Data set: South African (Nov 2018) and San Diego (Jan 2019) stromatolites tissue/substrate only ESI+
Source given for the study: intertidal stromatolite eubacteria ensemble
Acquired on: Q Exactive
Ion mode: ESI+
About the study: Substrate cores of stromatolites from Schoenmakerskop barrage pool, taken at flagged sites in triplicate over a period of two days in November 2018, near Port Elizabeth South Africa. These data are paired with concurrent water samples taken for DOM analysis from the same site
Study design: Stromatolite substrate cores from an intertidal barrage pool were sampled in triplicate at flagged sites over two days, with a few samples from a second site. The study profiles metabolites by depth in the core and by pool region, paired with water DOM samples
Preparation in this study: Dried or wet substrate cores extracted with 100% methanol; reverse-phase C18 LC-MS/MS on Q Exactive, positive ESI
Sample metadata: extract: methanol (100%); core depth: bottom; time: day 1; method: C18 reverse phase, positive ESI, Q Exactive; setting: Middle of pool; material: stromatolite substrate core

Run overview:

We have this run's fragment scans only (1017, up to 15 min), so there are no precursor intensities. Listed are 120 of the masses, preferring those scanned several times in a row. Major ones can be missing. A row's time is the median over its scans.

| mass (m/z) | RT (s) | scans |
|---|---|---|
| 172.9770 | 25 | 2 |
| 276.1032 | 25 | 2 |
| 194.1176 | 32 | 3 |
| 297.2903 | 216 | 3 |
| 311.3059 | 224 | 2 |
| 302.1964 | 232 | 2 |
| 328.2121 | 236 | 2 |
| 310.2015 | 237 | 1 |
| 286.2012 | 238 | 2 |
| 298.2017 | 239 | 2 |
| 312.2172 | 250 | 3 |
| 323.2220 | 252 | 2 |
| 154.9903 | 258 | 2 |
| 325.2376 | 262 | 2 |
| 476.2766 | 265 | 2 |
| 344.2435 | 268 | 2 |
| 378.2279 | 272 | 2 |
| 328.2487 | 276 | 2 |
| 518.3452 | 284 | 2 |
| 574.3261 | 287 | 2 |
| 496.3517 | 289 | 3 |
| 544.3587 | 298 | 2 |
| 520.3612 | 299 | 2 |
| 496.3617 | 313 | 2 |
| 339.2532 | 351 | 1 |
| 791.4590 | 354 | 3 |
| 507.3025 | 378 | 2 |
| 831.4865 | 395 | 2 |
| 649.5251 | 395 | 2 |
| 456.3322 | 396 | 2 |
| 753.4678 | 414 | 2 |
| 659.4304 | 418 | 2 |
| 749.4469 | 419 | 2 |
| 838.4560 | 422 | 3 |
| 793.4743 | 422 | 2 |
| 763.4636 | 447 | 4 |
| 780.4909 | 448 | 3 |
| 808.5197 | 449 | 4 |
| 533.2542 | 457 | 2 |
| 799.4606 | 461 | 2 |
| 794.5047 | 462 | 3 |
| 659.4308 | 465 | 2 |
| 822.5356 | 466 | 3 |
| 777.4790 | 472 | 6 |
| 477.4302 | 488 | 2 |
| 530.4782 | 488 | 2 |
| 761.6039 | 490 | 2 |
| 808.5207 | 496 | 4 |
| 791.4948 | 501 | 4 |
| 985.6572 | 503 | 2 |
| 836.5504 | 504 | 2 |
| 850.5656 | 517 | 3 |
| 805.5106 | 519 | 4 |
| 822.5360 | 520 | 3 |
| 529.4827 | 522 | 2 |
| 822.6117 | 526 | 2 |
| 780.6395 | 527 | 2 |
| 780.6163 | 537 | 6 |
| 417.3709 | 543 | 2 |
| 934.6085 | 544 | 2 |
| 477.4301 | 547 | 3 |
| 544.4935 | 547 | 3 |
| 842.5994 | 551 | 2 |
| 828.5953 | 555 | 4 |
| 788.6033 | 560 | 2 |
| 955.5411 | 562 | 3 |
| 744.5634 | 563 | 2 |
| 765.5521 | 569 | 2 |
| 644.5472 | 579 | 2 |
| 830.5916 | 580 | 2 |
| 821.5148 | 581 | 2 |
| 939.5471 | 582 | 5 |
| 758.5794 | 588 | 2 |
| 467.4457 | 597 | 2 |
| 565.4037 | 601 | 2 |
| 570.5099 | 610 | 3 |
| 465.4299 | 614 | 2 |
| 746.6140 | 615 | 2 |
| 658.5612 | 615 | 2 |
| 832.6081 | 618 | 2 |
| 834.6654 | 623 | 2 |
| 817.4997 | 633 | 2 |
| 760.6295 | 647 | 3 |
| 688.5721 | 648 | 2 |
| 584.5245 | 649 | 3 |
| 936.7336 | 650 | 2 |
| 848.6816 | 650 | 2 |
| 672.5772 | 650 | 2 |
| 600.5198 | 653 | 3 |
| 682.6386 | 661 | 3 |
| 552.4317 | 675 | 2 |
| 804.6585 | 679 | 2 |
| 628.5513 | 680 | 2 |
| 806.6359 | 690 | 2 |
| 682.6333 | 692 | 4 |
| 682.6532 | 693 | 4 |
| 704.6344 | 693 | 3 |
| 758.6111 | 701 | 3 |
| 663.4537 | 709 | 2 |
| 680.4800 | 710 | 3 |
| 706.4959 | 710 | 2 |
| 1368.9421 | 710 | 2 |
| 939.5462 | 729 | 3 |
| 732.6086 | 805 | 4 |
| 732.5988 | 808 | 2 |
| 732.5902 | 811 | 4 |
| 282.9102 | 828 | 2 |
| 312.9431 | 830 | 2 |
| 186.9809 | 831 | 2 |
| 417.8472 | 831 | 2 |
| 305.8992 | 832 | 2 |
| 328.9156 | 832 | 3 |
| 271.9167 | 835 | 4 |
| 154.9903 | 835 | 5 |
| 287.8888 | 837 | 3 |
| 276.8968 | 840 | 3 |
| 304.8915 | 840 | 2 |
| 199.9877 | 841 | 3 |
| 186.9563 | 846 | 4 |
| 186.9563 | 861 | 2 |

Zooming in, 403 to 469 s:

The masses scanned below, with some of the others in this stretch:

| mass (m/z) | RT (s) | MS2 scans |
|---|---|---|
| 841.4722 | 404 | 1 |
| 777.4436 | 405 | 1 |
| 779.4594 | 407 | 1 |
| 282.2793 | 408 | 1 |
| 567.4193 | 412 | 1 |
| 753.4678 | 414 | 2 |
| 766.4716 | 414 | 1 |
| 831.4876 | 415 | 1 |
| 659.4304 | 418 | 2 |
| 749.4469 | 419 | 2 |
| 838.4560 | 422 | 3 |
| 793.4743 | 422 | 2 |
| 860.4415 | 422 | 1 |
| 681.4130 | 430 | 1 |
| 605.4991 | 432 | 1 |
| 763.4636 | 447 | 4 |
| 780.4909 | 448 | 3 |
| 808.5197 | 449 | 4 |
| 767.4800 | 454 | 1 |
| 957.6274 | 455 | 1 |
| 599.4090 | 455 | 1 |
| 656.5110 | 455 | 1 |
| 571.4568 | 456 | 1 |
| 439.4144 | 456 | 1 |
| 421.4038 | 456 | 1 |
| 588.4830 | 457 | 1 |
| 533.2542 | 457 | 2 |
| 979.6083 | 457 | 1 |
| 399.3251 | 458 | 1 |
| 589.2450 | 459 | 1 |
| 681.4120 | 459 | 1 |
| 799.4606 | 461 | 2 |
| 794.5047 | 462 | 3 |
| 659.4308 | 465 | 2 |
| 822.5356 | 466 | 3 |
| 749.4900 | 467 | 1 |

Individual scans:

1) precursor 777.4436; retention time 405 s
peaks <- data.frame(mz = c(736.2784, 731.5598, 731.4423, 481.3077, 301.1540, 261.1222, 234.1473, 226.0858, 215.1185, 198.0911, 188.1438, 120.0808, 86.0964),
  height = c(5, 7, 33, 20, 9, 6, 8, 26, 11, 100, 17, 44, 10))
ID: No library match. No formula scored well. By mass alone: 120.0808 C8H10N+, 86.0964 C5H12N+. Commonly read as 120.0808 (phenylalanine immonium), though other structures fit.

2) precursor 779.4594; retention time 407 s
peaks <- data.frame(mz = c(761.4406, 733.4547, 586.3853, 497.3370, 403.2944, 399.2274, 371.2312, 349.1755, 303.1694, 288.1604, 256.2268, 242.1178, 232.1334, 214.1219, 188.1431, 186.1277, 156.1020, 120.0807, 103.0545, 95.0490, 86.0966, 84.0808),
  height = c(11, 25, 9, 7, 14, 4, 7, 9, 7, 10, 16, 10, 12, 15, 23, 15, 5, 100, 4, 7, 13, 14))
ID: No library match. No formula scored well. Precursor loses CH2O2 to 733.4547. By mass alone: 120.0807 C8H10N+, 95.0490 C6H7O+, 86.0966 C5H12N+, 84.0808 C5H10N+. Commonly read as 120.0807 (phenylalanine immonium), though other structures fit.

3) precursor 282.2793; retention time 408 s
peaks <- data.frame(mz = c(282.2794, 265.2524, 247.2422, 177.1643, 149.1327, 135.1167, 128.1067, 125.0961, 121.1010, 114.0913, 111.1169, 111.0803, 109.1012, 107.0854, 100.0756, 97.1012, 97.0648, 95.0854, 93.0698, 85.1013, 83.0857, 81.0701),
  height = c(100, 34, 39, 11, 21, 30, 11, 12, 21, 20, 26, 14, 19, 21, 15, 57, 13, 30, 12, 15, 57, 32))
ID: A weak lead: FA 18:1 amide, C18H35NO, [M+H]+. Estimated probability 0.52.
Assigned peaks: 282.2794 = precursor | 265.2524 = C18H33O+ loss of NH3 | 247.2422 = C18H31+ loss of H2O + NH3 | 149.1327 = C11H17+ | 135.1167 = C10H15+ | 128.1067 = C7H14NO+ | 125.0961 = C8H13O+ | 121.1010 = C9H13+ | 114.0913 = C6H12NO+ | 111.1169 = C8H15+ | 111.0803 = C7H11O+ | 109.1012 = C8H13+ | 107.0854 = C8H11+ | 100.0756 = C5H10NO+ | 97.1012 = C7H13+ | 97.0648 = C6H9O+ | 95.0854 = C7H11+ | 93.0698 = C7H9+ | 85.1013 = C6H13+ | 83.0857 = C6H11+ | 81.0701 = C6H9+

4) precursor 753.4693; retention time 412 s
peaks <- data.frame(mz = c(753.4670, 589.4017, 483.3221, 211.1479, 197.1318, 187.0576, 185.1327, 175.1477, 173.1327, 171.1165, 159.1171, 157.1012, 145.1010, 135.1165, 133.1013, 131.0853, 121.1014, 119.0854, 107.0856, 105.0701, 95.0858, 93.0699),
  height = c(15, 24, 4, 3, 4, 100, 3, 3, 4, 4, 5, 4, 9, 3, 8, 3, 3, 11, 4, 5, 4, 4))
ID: Ion C46H66NaO7+, likely [M+Na]+ of C46H66O7; structure open. Estimated probability 0.72. Class: Prenol lipids.
Candidates for C46H66O7 [M+Na]+, with the chance of each: Myxoxanthophyll, CC(C=CC=C(C)C=CC=C(C)C=CC(OC1OC(C)C(O)C(O)C1O)C(C)(C)O)=CC=CC=C(C)C=CC=C(C)C=CC1=C(C)CC(O)CC1(C)C (16%) | not listed (84%)
Assigned peaks: 753.4670 = precursor | 589.4017 = C40H54NaO2+ | 187.0576 = C6H12NaO5+ | 173.1327 = C13H17+ | 159.1171 = C12H15+ | 157.1012 = C12H13+ | 145.1010 = C11H13+ | 133.1013 = C10H13+ | 119.0854 = C9H11+ | 105.0701 = C8H9+

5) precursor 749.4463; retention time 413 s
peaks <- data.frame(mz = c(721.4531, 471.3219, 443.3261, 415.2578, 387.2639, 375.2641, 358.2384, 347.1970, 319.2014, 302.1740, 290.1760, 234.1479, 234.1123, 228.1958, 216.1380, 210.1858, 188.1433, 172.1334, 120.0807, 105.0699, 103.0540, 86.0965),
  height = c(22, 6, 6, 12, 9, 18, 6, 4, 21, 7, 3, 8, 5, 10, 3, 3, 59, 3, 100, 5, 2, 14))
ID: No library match. No formula scored well. Precursor loses CO to 721.4531. By mass alone: 120.0807 C8H10N+, 105.0699 C8H9+, 86.0965 C5H12N+. Commonly read as 120.0807 (phenylalanine immonium), though other structures fit.

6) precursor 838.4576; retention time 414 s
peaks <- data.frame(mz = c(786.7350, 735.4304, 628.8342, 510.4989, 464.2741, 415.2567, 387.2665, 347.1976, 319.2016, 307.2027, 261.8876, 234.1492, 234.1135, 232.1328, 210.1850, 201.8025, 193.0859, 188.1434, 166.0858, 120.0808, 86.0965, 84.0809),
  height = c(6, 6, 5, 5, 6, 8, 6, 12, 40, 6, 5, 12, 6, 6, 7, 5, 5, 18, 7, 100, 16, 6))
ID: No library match. No formula scored well. By mass alone: 120.0808 C8H10N+, 86.0965 C5H12N+, 84.0809 C5H10N+. Commonly read as 120.0808 (phenylalanine immonium), 86.0965 (leucine or isoleucine immonium), though other structures fit.

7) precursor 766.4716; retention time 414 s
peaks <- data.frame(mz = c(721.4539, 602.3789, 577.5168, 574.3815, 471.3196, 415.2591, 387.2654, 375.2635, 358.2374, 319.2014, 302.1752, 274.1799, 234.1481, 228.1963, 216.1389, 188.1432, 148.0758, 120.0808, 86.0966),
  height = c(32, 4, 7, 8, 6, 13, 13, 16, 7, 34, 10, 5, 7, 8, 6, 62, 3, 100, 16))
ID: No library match. No formula scored well. By mass alone: 120.0808 C8H10N+, 86.0966 C5H12N+. Commonly read as 120.0808 (phenylalanine immonium), 86.0966 (leucine or isoleucine immonium), though other structures fit.

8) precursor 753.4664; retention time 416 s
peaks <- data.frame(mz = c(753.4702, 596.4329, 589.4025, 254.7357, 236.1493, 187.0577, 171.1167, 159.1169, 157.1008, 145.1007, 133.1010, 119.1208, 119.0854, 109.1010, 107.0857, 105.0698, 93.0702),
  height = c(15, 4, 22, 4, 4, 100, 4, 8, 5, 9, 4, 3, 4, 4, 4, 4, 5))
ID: Ion C46H66NaO7+, likely [M+Na]+ of C46H66O7; structure open. Estimated probability 0.70. Class: Prenol lipids.
Candidates for C46H66O7 [M+Na]+, with the chance of each: Myxoxanthophyll, CC(C=CC=C(C)C=CC=C(C)C=CC(OC1OC(C)C(O)C(O)C1O)C(C)(C)O)=CC=CC=C(C)C=CC=C(C)C=CC1=C(C)CC(O)CC1(C)C (15%) | not listed (85%)
Assigned peaks: 753.4702 = precursor | 589.4025 = C40H54NaO2+ | 187.0577 = C6H12NaO5+ | 159.1169 = C12H15+ | 157.1008 = C12H13+ | 145.1007 = C11H13+ | 107.0857 = C8H11+ | 105.0698 = C8H9+ | 93.0702 = C7H9+

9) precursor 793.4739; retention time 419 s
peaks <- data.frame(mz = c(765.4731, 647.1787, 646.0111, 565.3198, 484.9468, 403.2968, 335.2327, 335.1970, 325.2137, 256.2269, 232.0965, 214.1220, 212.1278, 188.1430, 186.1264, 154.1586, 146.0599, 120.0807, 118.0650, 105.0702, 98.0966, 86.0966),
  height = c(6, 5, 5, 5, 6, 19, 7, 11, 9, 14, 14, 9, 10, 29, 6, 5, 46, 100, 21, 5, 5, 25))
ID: Ion C44H65N4O9+, likely [M+H]+ of C44H64N4O9; structure open. This scan alone may not settle the call. Estimated probability 0.86.
Assigned peaks: 403.2968 = C24H39N2O3+ | 335.2327 = C19H31N2O3+ | 335.1970 = C18H27N2O4+ | 325.2137 = C17H29N2O4+ | 256.2269 = C15H30NO2+ | 232.0965 = C13H14NO3+ | 214.1220 = C14H16NO+ | 212.1278 = C11H18NO3+ | 188.1430 = C13H18N+ | 154.1586 = C10H20N+ | 146.0599 = C9H8NO+ | 120.0807 = C8H10N+ | 118.0650 = C8H8N+ | 105.0702 = C8H9+ | 98.0966 = C6H12N+ | 86.0966 = C5H12N+

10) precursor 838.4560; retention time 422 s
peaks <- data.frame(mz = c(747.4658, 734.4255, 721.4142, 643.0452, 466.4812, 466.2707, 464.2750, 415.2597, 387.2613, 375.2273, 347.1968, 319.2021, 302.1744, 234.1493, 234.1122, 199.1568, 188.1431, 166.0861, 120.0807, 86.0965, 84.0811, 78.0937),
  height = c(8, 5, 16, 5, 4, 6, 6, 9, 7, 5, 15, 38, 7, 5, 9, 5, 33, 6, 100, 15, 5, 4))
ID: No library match. No formula scored well. By mass alone: 120.0807 C8H10N+, 86.0965 C5H12N+. Commonly read as 120.0807 (phenylalanine immonium), 86.0965 (leucine or isoleucine immonium), though other structures fit.

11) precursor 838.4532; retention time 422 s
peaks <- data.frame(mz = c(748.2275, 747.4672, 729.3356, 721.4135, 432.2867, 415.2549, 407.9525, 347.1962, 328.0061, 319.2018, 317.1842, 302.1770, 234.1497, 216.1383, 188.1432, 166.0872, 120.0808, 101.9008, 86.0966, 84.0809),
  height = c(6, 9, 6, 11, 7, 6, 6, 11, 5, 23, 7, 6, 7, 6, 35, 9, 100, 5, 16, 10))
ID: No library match. No formula scored well. By mass alone: 120.0808 C8H10N+, 86.0966 C5H12N+, 84.0809 C5H10N+. Commonly read as 120.0808 (phenylalanine immonium), 86.0966 (leucine or isoleucine immonium), though other structures fit.

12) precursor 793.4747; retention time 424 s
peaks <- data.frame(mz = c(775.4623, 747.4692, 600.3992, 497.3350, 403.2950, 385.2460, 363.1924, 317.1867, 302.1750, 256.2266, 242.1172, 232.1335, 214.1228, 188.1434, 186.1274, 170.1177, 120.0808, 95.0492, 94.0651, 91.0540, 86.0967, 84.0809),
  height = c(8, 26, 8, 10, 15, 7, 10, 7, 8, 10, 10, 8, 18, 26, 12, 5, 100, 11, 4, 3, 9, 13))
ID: Ion C44H65N4O9+, likely [M+H]+ of C44H64N4O9; structure open. Estimated probability 0.97. Class: Peptidomimetics.
Assigned peaks: 775.4623 = C44H63N4O8+ loss of H2O | 747.4692 = C43H63N4O7+ loss of CH2O2 | 600.3992 = C34H54N3O6+ | 403.2950 = C24H39N2O3+ | 363.1924 = C19H27N2O5+ | 317.1867 = C18H25N2O3+ | 302.1750 = C18H24NO3+ | 256.2266 = C15H30NO2+ | 242.1172 = C15H16NO2+ | 232.1335 = C14H18NO2+ | 214.1228 = C14H16NO+ | 188.1434 = C13H18N+ | 186.1274 = C13H16N+ | 170.1177 = C9H16NO2+ | 120.0808 = C8H10N+ | 95.0492 = C6H7O+ | 86.0967 = C5H12N+ | 84.0809 = C5H10N+

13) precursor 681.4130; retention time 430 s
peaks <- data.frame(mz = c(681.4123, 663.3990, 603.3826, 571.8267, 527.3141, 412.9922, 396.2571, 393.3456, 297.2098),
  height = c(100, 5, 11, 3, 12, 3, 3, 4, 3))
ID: Tentatively Fucoxanthin, CC(=O)OC1CC(C)(C)C(=C=CC(C)=CC=CC(C)=CC=CC=C(C)C=CC=C(C)C(=O)CC23OC2(C)CC(O)CC3(C)C)C(C)(O)C1 (C42H58O6, [M+Na]+). Estimated probability 0.64. Class: Prenol lipids. This scan alone may not settle the call.
Candidates for C42H58O6 [M+Na]+, with the chance of each: Fucoxanthin, CC(=O)OC1CC(C)(C)C(=C=CC(C)=CC=CC(C)=CC=CC=C(C)C=CC=C(C)C(=O)CC23OC2(C)CC(O)CC3(C)C)C(C)(O)C1 (64%) | CC(=O)OC1CC(C)(C)C(=CCC(C)=CC=CC(C)=CC=CC=C(C)C=CC=C(C)C(=O)CC23OC2(C)CC(O)C2CC23C)C(C)(O)C1 (4%) | CC(=O)OC1CC(O)C(=C=C(C)C(C)=CC=CC(C)=CC=CC=C(C)C=CC=C(C)C(=O)CC23OC2(C)CC(O)CC3(C)C)C(C)(C)C1 (4%) | CC(=O)OC1CC(C)(C)C(=CCC(C)=CC=CC(C)=CC=CC=C(C)C=CC=C(C)C(=O)CC23OC2(C)CC(O)CC32CC2)C(C)(O)C1 (3%) | CC(=O)OC1CC(C)(C)C2(C=CC(C)=CC=CC(C)=CC=CC=C(C)C=CC=C(C)C(=O)CC34OC3(C)CC(O)CC4(C)C)OC2(C)C1 (3%) | not listed (22%)
Assigned peaks: 681.4123 = precursor | 663.3990 = C42H56NaO5+ loss of H2O

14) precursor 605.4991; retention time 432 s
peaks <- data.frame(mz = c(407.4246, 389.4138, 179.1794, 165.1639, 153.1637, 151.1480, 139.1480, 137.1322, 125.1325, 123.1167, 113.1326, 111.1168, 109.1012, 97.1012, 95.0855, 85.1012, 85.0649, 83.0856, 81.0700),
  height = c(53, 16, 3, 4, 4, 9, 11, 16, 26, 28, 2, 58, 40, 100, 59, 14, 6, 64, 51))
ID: Tentatively CC(O)CCCCCCCCCCCCCCCCCCCCCCCC(O)CCOC1OC(CO)C(O)C(O)C1O or a related isomer (C34H68O8, [M+H]+). Estimated probability 0.65. Class: Fatty Acyls.
Assigned peaks: 407.4246 = C28H55O+ | 153.1637 = C11H21+ | 151.1480 = C11H19+ | 139.1480 = C10H19+ | 137.1322 = C10H17+ | 125.1325 = C9H17+ | 123.1167 = C9H15+ | 111.1168 = C8H15+ | 109.1012 = C8H13+ | 97.1012 = C7H13+ | 95.0855 = C7H11+ | 85.1012 = C6H13+ | 85.0649 = C5H9O+ | 83.0856 = C6H11+ | 81.0700 = C6H9+

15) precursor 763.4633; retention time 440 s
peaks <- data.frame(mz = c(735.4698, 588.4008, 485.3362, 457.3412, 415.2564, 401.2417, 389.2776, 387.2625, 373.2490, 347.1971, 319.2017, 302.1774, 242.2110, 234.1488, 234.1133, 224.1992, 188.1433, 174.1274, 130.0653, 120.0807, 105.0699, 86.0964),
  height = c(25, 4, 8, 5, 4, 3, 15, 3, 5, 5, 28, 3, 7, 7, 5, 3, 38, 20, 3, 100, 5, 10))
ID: Ion C43H63N4O8+, likely [M+H]+ of C43H62N4O8; structure open. Estimated probability 0.85. Class: Peptidomimetics.
Assigned peaks: 735.4698 = C42H63N4O7+ loss of CO | 485.3362 = C29H45N2O4+ | 457.3412 = C28H45N2O3+ | 373.2490 = C22H33N2O3+ | 347.1971 = C19H27N2O4+ | 319.2017 = C18H27N2O3+ | 242.2110 = C14H28NO2+ | 234.1488 = C14H20NO2+ | 234.1133 = C13H16NO3+ | 188.1433 = C13H18N+ | 174.1274 = C12H16N+ | 120.0807 = C8H10N+ | 105.0699 = C8H9+ | 86.0964 = C5H12N+

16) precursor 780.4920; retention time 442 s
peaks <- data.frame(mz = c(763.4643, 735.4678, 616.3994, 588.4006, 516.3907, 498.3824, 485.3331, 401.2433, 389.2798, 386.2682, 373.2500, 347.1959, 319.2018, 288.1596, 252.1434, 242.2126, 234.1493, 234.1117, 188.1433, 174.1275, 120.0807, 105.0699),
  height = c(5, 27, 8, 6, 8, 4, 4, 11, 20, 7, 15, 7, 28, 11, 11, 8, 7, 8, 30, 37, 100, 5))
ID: Appears at about the same time as scan 15, and the two masses fit one molecule, C43H62N4O8, as [M+H]+ there and [M+NH4]+ here. That would make the ion C43H66N5O8+.
Assigned peaks: 763.4643 = C43H63N4O8+ loss of NH3 | 735.4678 = C42H63N4O7+ loss of CH3NO | 588.4006 = C33H54N3O6+ | 485.3331 = C24H45N4O6+ | 401.2433 = C23H33N2O4+ | 389.2798 = C23H37N2O3+ | 386.2682 = C24H36NO3+ | 373.2500 = C22H33N2O3+ | 347.1959 = C19H27N2O4+ | 319.2018 = C18H27N2O3+ | 288.1596 = C17H22NO3+ | 252.1434 = C10H22NO6+ | 242.2126 = C14H28NO2+ | 234.1493 = C14H20NO2+ | 234.1117 = C13H16NO3+ | 188.1433 = C13H18N+ | 174.1275 = C12H16N+ | 120.0807 = C8H10N+ | 105.0699 = C8H9+

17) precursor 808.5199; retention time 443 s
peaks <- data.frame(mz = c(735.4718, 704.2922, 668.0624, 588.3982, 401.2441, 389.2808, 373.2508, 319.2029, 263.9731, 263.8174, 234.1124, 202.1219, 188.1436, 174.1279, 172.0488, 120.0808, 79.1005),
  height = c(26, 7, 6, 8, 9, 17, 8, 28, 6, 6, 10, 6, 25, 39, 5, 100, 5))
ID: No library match. No formula scored well. By mass alone: 174.1279 C12H16N+, 120.0808 C8H10N+. Commonly read as 120.0808 (phenylalanine immonium), though other structures fit.

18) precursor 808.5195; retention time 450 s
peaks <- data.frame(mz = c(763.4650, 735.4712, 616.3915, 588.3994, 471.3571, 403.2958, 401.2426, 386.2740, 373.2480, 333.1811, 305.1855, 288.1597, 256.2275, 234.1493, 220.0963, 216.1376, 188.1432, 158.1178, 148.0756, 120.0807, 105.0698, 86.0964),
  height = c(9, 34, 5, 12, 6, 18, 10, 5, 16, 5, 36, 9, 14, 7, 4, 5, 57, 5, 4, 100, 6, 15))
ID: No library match. No formula scored well. By mass alone: 158.1178 C8H16NO2+, 120.0807 C8H10N+, 105.0698 C8H9+, 86.0964 C5H12N+. Commonly read as 120.0807 (phenylalanine immonium), though other structures fit.

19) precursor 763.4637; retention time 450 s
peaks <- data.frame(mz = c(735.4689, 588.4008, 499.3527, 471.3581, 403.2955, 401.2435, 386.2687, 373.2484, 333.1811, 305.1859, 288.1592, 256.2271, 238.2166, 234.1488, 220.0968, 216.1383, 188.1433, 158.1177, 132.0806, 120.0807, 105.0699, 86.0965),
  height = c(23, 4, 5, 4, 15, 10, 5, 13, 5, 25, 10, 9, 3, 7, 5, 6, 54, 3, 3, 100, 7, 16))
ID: Ion C43H63N4O8+, likely [M+H]+ of C43H62N4O8; structure open. Estimated probability 0.83. Class: Peptidomimetics.
Assigned peaks: 735.4689 = C42H63N4O7+ loss of CO | 499.3527 = C30H47N2O4+ | 403.2955 = C24H39N2O3+ | 401.2435 = C23H33N2O4+ | 386.2687 = C24H36NO3+ | 373.2484 = C22H33N2O3+ | 333.1811 = C18H25N2O4+ | 305.1859 = C17H25N2O3+ | 288.1592 = C17H22NO3+ | 256.2271 = C15H30NO2+ | 234.1488 = C14H20NO2+ | 220.0968 = C12H14NO3+ | 216.1383 = C14H18NO+ | 188.1433 = C13H18N+ | 120.0807 = C8H10N+ | 105.0699 = C8H9+ | 86.0965 = C5H12N+

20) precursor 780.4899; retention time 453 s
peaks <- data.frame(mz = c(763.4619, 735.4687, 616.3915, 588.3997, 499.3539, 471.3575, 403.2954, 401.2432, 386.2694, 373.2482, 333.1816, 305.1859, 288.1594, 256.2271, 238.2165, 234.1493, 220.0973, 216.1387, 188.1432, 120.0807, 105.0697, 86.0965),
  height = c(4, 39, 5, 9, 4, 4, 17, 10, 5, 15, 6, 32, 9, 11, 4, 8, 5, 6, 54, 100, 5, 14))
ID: This mass peaks at the same time as that of scan 15, and together they fit one molecule, C43H62N4O8, as [M+H]+ there and [M+NH4]+ here. The ion is then C43H66N5O8+.
Assigned peaks: 735.4687 = C42H63N4O7+ loss of CH3NO | 616.3915 = C41H50N3O2+ | 499.3539 = C30H47N2O4+ | 471.3575 = C29H47N2O3+ | 403.2954 = C24H39N2O3+ | 401.2432 = C23H33N2O4+ | 386.2694 = C24H36NO3+ | 373.2482 = C22H33N2O3+ | 333.1816 = C18H25N2O4+ | 305.1859 = C17H25N2O3+ | 288.1594 = C17H22NO3+ | 256.2271 = C15H30NO2+ | 238.2165 = C15H28NO+ | 234.1493 = C14H20NO2+ | 220.0973 = C12H14NO3+ | 216.1387 = C14H18NO+ | 188.1432 = C13H18N+ | 120.0807 = C8H10N+ | 105.0697 = C8H9+ | 86.0965 = C5H12N+

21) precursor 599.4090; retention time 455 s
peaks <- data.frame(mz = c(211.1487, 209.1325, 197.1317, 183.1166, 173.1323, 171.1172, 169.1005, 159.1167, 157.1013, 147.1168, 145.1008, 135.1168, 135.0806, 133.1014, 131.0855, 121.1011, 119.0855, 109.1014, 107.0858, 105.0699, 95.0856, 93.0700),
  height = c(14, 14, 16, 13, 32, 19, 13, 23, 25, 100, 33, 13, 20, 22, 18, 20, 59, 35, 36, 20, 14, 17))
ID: Composition C40H55O4+; not identified further. Estimated probability 0.99. Class: Prenol lipids.
Assigned peaks: 211.1487 = C16H19+ | 209.1325 = C16H17+ | 197.1317 = C15H17+ | 183.1166 = C14H15+ | 173.1323 = C13H17+ | 171.1172 = C13H15+ | 169.1005 = C13H13+ | 159.1167 = C12H15+ | 157.1013 = C12H13+ | 147.1168 = C11H15+ | 145.1008 = C11H13+ | 135.1168 = C10H15+ | 135.0806 = C9H11O+ | 133.1014 = C10H13+ | 131.0855 = C10H11+ | 121.1011 = C9H13+ | 119.0855 = C9H11+ | 109.1014 = C8H13+ | 107.0858 = C8H11+ | 105.0699 = C8H9+ | 95.0856 = C7H11+ | 93.0700 = C7H9+

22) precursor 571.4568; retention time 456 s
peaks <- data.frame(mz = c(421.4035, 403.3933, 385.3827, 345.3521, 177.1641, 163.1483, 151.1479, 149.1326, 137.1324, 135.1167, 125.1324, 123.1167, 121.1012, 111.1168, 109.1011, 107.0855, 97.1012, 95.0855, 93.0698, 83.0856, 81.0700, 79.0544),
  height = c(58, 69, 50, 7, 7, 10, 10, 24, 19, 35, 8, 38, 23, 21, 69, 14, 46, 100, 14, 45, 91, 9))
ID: Best ion formula, uncertain: C33H63O7+. Estimated probability 0.76.
Assigned peaks: 421.4035 = C28H53O2+ | 403.3933 = C28H51O+ | 345.3521 = C25H45+ | 177.1641 = C13H21+ | 163.1483 = C12H19+ | 151.1479 = C11H19+ | 149.1326 = C11H17+ | 137.1324 = C10H17+ | 135.1167 = C10H15+ | 125.1324 = C9H17+ | 123.1167 = C9H15+ | 121.1012 = C9H13+ | 111.1168 = C8H15+ | 109.1011 = C8H13+ | 107.0855 = C8H11+ | 97.1012 = C7H13+ | 95.0855 = C7H11+ | 93.0698 = C7H9+ | 83.0856 = C6H11+ | 81.0700 = C6H9+ | 79.0544 = C6H7+

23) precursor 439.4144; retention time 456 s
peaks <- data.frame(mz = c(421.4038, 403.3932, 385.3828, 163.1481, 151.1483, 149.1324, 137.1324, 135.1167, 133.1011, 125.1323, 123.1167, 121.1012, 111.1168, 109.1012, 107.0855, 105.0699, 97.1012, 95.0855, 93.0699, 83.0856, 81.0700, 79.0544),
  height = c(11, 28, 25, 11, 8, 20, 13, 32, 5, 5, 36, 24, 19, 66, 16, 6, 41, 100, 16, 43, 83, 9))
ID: Composition C28H55O3+; not identified further. Estimated probability 1.00.
Assigned peaks: 421.4038 = C28H53O2+ loss of H2O | 403.3932 = C28H51O+ loss of 2 H2O | 385.3828 = C28H49+ loss of 3 H2O | 163.1481 = C12H19+ | 151.1483 = C11H19+ | 149.1324 = C11H17+ | 137.1324 = C10H17+ | 135.1167 = C10H15+ | 133.1011 = C10H13+ | 125.1323 = C9H17+ | 123.1167 = C9H15+ | 121.1012 = C9H13+ | 111.1168 = C8H15+ | 109.1012 = C8H13+ | 107.0855 = C8H11+ | 105.0699 = C8H9+ | 97.1012 = C7H13+ | 95.0855 = C7H11+ | 93.0699 = C7H9+ | 83.0856 = C6H11+ | 81.0700 = C6H9+ | 79.0544 = C6H7+

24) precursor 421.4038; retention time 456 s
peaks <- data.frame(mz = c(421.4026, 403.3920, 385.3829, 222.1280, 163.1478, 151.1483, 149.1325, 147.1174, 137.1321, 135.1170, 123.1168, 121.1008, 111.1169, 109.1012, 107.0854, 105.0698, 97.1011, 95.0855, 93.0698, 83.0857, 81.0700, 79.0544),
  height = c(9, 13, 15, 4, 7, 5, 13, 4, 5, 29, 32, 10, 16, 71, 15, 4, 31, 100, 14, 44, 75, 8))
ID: Composition C28H53O2+; not identified further. Estimated probability 0.99.
Assigned peaks: 421.4026 = precursor | 403.3920 = C28H51O+ loss of H2O | 385.3829 = C28H49+ loss of 2 H2O | 163.1478 = C12H19+ | 151.1483 = C11H19+ | 149.1325 = C11H17+ | 147.1174 = C11H15+ | 137.1321 = C10H17+ | 135.1170 = C10H15+ | 123.1168 = C9H15+ | 121.1008 = C9H13+ | 111.1169 = C8H15+ | 109.1012 = C8H13+ | 107.0854 = C8H11+ | 105.0698 = C8H9+ | 97.1011 = C7H13+ | 95.0855 = C7H11+ | 93.0698 = C7H9+ | 83.0857 = C6H11+ | 81.0700 = C6H9+ | 79.0544 = C6H7+

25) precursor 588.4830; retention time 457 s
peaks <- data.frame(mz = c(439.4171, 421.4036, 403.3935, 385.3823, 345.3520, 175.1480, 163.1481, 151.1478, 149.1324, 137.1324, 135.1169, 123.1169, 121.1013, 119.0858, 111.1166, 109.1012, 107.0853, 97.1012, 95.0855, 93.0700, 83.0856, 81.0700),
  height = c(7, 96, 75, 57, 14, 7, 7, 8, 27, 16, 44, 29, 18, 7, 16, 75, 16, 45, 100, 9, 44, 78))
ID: Best ion formula, uncertain: C33H66NO7+.
Assigned peaks: 421.4036 = C28H53O2+ | 175.1480 = C13H19+ | 163.1481 = C12H19+ | 151.1478 = C11H19+ | 149.1324 = C11H17+ | 137.1324 = C10H17+ | 135.1169 = C10H15+ | 123.1169 = C9H15+ | 121.1013 = C9H13+ | 119.0858 = C9H11+ | 111.1166 = C8H15+ | 109.1012 = C8H13+ | 107.0853 = C8H11+ | 97.1012 = C7H13+ | 95.0855 = C7H11+ | 93.0700 = C7H9+ | 83.0856 = C6H11+ | 81.0700 = C6H9+

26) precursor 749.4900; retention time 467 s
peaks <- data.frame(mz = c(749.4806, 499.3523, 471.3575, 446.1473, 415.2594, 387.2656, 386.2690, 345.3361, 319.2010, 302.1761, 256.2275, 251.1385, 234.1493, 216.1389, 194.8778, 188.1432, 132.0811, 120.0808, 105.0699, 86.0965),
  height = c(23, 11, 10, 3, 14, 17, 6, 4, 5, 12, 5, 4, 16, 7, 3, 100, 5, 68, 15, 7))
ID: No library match. Candidate ion formulas, none certain: C48H65N2O5+ 0.13. By mass alone: 132.0811 C9H10N+, 120.0808 C8H10N+, 105.0699 C8H9+, 86.0965 C5H12N+. Commonly read as 120.0808 (phenylalanine immonium), though other structures fit.

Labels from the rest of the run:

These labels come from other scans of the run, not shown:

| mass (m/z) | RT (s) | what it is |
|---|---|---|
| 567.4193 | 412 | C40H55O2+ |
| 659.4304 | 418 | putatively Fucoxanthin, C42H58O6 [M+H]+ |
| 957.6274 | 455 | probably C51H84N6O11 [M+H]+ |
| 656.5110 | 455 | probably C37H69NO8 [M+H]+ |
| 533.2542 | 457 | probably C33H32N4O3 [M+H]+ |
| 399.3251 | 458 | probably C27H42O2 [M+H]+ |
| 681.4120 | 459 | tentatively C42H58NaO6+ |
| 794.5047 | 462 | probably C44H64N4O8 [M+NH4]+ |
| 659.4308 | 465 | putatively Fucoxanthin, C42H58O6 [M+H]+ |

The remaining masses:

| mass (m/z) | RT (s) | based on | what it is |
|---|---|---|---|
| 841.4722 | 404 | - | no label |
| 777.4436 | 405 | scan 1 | no label |
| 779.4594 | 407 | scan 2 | no label |
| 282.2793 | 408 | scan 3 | tentatively FA 18:1 amide, C18H35NO [M+H]+, usually a lab contaminant |
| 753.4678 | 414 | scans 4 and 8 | probably C46H66O7 [M+Na]+ |
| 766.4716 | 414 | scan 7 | no label |
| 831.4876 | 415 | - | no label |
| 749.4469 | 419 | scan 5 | no label |
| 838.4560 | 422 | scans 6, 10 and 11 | no label |
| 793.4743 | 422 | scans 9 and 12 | probably C44H64N4O9 [M+H]+ |
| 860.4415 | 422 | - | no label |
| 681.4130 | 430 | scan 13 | tentatively Fucoxanthin, C42H58O6 [M+Na]+ |
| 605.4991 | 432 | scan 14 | tentatively CC(O)CCCCCCCCCCCCCCCCCCCCCCCC(O)CCOC1OC(CO)C(O)C(O)C1O or an isomer, C34H68O8 [M+H]+ |
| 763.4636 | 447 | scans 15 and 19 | probably C43H62N4O8 [M+H]+ |
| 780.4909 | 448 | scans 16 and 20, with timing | probably [M+NH4]+ of the molecule that gives 763.4636 (C43H62N4O8) |
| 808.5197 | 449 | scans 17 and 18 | no label |
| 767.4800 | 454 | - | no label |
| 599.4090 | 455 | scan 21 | C40H55O4+ |
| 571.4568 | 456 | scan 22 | tentatively C33H63O7+ |
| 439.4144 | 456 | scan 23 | C28H55O3+ |
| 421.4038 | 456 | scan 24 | C28H53O2+ |
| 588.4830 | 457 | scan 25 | tentatively C33H66NO7+ |
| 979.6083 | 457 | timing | probably [M+Na]+ of the molecule that gives 957.6274 (C51H84N6O11) |
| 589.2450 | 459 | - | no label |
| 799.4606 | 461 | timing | probably [M+Na]+ of the molecule that gives 794.5047 (C44H64N4O8) |
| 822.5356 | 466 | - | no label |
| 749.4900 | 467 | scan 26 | no label |

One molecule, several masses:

- At 447 s, 2 masses probably come from one molecule, C43H62N4O8: 763.4636 [M+H]+ and 780.4909 [M+NH4]+.
- At 455 s, 2 masses probably come from one molecule, C51H84N6O11: 957.6274 [M+H]+ and 979.6083 [M+Na]+.
- At 462 s, 2 masses probably come from one molecule, C44H64N4O8: 794.5047 [M+NH4]+ and 799.4606 [M+Na]+.